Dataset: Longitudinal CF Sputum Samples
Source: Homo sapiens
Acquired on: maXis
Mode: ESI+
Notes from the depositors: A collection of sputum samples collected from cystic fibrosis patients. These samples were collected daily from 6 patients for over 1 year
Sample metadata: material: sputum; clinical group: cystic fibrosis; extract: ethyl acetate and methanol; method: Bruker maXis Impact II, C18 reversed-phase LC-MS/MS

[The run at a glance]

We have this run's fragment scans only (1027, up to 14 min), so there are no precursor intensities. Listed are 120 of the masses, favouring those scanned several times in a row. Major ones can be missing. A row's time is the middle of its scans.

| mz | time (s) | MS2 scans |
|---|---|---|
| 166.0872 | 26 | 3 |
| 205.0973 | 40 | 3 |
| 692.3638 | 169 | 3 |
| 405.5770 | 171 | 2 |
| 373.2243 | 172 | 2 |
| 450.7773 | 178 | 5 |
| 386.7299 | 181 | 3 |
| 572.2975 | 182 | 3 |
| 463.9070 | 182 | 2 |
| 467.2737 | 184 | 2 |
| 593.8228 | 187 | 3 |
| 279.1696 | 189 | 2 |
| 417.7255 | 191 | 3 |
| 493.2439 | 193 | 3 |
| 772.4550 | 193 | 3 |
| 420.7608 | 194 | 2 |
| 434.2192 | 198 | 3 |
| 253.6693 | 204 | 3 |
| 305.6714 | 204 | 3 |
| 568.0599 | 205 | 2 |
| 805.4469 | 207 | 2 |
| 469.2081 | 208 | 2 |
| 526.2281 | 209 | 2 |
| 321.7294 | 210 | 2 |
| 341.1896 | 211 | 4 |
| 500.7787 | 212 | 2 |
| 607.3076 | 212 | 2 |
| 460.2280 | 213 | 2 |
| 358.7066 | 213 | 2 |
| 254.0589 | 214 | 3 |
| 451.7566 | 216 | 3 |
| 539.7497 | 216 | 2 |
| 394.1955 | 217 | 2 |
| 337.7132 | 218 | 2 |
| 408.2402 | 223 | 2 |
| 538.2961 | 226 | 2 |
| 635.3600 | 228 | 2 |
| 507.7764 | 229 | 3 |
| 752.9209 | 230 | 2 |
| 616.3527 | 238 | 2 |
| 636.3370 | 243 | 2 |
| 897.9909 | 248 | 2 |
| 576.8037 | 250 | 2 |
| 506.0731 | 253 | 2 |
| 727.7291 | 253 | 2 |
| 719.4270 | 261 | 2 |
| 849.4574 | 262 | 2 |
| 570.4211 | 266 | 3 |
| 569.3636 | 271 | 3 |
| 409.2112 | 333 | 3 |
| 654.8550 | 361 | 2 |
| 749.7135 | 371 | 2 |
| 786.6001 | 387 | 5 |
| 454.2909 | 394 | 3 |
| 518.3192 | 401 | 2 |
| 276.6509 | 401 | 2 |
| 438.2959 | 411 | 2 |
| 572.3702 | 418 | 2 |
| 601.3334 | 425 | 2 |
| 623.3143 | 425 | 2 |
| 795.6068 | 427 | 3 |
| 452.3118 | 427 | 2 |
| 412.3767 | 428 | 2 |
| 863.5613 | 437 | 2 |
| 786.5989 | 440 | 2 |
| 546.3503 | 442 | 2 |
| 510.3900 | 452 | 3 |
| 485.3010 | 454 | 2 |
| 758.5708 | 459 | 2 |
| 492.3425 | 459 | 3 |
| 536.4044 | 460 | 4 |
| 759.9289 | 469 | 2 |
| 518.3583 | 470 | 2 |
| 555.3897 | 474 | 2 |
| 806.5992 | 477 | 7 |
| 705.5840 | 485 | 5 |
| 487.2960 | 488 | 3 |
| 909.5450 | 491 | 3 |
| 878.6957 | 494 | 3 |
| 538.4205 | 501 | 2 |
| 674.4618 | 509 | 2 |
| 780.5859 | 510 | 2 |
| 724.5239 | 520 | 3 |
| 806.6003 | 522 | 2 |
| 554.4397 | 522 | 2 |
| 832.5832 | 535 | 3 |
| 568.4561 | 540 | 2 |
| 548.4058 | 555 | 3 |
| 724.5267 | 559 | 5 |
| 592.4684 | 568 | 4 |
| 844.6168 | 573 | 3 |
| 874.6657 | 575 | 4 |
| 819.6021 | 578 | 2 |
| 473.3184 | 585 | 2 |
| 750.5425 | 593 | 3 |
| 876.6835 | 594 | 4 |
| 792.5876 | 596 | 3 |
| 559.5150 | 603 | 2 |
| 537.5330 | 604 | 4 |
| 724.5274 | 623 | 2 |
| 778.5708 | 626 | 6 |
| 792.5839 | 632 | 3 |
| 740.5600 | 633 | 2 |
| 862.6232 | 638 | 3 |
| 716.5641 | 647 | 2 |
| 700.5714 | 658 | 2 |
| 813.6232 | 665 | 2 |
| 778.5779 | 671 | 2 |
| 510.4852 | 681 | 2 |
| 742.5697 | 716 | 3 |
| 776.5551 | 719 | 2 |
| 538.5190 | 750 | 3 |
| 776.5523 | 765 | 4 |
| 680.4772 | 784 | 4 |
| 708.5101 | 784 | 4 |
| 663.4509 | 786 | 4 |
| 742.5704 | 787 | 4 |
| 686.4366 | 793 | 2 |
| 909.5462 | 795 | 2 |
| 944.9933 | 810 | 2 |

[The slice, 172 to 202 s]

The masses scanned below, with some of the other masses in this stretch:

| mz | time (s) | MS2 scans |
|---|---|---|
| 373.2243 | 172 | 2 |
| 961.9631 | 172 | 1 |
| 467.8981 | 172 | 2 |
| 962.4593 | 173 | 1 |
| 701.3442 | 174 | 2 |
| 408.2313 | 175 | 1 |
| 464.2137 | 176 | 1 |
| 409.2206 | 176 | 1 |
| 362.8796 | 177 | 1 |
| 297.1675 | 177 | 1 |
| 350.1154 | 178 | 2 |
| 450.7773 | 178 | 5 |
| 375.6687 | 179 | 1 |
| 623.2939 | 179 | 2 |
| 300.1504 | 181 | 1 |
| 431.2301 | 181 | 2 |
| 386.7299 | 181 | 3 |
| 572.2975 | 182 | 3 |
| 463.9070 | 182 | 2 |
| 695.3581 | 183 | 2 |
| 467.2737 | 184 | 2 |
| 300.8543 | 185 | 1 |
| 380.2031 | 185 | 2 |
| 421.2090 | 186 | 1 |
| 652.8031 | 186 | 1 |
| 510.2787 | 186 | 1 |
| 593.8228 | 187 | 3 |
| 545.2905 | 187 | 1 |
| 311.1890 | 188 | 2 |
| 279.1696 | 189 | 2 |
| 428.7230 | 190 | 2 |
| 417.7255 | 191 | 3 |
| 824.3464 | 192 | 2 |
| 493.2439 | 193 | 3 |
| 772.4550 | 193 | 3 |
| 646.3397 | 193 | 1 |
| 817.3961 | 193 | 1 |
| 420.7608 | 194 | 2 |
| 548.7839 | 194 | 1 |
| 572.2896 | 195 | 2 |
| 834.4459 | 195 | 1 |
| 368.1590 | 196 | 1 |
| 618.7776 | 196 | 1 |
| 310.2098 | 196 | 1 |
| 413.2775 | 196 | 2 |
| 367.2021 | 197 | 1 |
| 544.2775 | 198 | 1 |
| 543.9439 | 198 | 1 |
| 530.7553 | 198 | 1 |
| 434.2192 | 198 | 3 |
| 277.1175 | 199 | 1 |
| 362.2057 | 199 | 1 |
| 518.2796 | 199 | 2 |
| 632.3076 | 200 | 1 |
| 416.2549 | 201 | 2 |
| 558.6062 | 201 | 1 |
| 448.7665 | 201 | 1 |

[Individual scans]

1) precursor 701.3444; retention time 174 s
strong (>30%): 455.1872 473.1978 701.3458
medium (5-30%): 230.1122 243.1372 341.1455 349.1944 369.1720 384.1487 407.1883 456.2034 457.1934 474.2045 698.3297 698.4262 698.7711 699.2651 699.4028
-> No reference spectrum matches. Tentative formulas, best first: C40H47F2N4O5+ 0.49.

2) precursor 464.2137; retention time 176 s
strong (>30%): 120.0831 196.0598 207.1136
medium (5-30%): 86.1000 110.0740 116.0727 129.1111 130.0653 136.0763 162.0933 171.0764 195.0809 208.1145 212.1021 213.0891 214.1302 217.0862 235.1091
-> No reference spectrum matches. No confident formula. By mass alone: 136.0763 C8H10NO+, 130.0653 C9H8N+.

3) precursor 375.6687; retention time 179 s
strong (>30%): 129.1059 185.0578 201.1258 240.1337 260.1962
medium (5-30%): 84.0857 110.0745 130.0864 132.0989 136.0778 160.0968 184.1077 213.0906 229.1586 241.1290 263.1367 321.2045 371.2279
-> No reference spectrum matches. No confident formula. By mass alone: 160.0968 C7H14NO3+, 130.0864 C6H12NO2+.

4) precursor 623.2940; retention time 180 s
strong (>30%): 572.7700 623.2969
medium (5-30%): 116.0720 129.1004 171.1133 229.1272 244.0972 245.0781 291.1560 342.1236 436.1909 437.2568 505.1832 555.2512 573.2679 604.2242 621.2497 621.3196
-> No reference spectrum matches. No confident formula.

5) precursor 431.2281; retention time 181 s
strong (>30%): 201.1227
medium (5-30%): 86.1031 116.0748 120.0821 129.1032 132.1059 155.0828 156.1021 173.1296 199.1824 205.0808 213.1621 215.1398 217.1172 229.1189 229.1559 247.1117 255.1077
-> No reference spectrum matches. No confident formula. By mass alone: 156.1021 C8H14NO2+.

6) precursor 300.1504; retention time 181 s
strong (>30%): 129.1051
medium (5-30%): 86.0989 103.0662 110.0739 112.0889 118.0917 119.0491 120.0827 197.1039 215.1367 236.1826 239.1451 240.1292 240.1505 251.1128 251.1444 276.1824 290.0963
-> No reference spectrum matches. No confident formula. Neutral losses: C2H4O2 to 240.1292.

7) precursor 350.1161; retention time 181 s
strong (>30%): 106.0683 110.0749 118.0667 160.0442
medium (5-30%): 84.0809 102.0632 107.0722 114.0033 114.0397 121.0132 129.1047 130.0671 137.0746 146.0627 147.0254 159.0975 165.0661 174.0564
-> The ion is C16H20N3O4S+. A better scan would help confirm this.

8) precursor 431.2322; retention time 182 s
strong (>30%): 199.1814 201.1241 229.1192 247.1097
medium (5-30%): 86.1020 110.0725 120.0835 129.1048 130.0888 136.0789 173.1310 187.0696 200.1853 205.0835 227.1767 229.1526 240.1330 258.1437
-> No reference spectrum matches. No confident formula.

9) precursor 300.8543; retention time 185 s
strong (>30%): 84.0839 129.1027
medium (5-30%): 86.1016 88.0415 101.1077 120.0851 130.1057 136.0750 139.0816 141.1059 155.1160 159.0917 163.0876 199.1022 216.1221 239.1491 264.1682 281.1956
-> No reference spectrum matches. No confident formula.

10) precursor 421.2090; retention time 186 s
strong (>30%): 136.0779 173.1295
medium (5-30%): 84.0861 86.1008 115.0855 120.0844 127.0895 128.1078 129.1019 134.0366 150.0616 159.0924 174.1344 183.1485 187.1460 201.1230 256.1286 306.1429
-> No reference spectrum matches. No confident formula. By mass alone: 115.0855 C5H11N2O+.

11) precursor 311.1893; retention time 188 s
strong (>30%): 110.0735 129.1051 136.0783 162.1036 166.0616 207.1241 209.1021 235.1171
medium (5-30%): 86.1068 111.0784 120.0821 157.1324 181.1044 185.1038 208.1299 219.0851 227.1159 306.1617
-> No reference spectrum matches. No confident formula.

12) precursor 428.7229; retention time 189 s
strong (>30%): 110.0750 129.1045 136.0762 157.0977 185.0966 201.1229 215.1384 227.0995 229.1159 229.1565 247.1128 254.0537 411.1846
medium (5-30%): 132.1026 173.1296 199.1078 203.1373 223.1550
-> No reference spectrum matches. No confident formula. By mass alone: 136.0762 C8H10NO+, 132.1026 C6H14NO2+. Commonly read as 136.0762 (tyrosine immonium), though other structures fit.

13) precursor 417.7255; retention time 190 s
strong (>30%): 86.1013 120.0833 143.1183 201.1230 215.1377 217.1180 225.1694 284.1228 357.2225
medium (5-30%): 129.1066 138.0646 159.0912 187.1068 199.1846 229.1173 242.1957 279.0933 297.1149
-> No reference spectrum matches. No confident formula. By mass alone: 159.0912 C10H11N2+, 143.1183 C7H15N2O+. Commonly read as 159.0912 (tryptophan immonium), though other structures fit.

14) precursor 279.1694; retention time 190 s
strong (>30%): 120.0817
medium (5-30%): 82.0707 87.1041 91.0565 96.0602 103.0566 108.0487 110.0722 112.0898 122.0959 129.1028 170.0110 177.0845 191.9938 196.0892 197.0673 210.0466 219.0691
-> The ion is C15H23N2O3+.

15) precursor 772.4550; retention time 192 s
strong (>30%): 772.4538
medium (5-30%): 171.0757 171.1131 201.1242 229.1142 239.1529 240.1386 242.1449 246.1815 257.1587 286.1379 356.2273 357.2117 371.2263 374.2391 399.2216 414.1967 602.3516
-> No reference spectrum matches. No confident formula. By mass alone: 171.0757 C7H11N2O3+.

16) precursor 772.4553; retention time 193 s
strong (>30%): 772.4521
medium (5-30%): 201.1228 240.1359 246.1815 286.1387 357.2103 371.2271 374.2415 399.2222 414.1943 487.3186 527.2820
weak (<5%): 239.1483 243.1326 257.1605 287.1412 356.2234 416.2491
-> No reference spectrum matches. No confident formula.

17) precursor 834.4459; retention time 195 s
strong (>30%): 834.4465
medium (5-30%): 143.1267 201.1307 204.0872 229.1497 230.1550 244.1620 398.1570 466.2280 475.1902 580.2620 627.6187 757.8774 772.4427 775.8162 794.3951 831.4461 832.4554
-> Ion formula probably C40H68NO17+.

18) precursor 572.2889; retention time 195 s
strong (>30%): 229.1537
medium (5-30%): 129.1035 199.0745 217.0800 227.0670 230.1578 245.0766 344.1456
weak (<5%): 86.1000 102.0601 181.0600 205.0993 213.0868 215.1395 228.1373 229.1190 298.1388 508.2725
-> Ion C25H42N5O10+, likely [M+H]+ of C25H41N5O10; structure open. (p = 0.94).
Annotated peaks: 199.0745 = C13H11O2+; 217.0800 = C6H11N5O4+•; 227.0670 = C9H11N2O5+; 229.1190 = C10H17N2O4+; 229.1537 = C11H21N2O3+; 245.0766 = C9H13N2O6+; 344.1456 = C14H22N3O7+

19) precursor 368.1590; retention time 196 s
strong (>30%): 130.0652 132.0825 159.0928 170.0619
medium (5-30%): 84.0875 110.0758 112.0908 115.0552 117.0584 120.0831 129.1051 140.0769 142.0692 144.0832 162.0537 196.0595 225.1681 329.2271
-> Ion C20H22N3O4+, likely [M+H]+ of C20H21N3O4; structure open. Much of the strong signal is not assigned to this ion.

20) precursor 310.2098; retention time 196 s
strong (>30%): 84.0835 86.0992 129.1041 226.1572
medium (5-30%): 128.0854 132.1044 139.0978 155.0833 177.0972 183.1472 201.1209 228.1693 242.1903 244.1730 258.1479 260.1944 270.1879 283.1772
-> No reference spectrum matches. No confident formula.

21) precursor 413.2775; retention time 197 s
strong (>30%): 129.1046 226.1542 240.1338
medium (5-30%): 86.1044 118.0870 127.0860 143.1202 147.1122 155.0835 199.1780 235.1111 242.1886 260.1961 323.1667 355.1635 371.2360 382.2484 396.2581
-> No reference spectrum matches. No confident formula. By mass alone: 147.1122 C6H15N2O2+, 118.0870 C5H12NO2+.

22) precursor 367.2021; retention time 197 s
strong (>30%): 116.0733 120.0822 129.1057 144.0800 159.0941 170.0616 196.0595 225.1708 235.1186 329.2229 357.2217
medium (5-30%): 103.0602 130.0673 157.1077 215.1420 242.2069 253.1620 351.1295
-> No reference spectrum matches. No confident formula. By mass alone: 157.1077 C6H13N4O+, 144.0800 C10H10N+.

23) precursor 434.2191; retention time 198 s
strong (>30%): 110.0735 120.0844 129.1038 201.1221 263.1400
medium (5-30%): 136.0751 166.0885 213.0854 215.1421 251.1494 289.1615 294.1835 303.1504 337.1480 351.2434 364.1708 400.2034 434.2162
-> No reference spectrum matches. No confident formula.

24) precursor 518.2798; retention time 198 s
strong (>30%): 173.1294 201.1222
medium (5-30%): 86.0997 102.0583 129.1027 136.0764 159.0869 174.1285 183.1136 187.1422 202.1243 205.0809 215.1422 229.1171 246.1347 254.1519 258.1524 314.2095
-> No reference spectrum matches. No confident formula. By mass alone: 174.1285 C12H16N+, 136.0764 C8H10NO+, 129.1027 C6H13N2O+.

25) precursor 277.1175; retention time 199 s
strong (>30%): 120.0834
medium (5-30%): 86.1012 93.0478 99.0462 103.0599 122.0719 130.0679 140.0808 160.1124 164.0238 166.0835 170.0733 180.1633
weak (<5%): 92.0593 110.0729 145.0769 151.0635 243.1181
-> Ion formula probably C14H17N2O4+. Much of the strong signal is not assigned to this ion.

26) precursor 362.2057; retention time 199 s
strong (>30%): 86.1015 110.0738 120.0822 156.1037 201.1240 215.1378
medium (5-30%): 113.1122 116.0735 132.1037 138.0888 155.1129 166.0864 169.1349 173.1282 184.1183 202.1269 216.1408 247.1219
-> Ion formula probably C19H28N3O4+.

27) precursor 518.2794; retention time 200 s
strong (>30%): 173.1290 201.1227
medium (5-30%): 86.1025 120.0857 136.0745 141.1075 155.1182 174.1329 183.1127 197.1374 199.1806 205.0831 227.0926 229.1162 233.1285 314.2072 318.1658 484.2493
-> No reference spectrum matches. No confident formula. By mass alone: 155.1182 C8H15N2O+.

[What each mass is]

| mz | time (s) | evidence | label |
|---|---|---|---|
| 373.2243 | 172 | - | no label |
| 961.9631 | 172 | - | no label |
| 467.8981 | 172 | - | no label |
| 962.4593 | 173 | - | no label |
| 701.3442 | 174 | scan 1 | no label |
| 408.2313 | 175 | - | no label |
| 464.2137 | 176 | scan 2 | no label |
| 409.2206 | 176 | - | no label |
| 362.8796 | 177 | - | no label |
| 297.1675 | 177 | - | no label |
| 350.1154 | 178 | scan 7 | probably C16H20N3O4S+ |
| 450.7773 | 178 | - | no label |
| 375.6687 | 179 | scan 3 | no label |
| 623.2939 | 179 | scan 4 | no label |
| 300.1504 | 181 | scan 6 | no label |
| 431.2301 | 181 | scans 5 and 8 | no label |
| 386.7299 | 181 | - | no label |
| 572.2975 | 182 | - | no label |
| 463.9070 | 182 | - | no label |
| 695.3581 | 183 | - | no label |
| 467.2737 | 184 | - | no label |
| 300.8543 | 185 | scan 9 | no label |
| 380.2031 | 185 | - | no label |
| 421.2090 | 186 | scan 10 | no label |
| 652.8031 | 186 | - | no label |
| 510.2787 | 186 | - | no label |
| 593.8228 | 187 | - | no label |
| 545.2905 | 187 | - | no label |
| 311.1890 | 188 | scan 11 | no label |
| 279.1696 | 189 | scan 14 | probably C15H23N2O3+ |
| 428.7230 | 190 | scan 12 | no label |
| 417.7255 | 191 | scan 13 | no label |
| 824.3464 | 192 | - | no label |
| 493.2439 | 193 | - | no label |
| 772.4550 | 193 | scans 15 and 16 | no label |
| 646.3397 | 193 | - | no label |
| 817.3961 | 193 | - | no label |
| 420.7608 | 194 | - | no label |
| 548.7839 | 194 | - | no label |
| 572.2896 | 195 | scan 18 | probably C25H41N5O10 [M+H]+ |
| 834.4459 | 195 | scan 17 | tentatively C40H68NO17+ |
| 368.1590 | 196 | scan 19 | probably C20H21N3O4 [M+H]+ (the spectrum may be mixed) |
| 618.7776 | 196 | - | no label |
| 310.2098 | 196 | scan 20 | no label |
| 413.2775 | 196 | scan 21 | no label |
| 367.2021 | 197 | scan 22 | no label |
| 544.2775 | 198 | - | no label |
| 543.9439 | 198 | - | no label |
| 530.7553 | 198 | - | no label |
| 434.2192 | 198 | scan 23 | no label |
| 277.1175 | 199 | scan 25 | tentatively C14H17N2O4+ (the spectrum may be mixed) |
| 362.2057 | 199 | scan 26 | tentatively C19H28N3O4+ |
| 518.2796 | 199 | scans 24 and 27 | no label |
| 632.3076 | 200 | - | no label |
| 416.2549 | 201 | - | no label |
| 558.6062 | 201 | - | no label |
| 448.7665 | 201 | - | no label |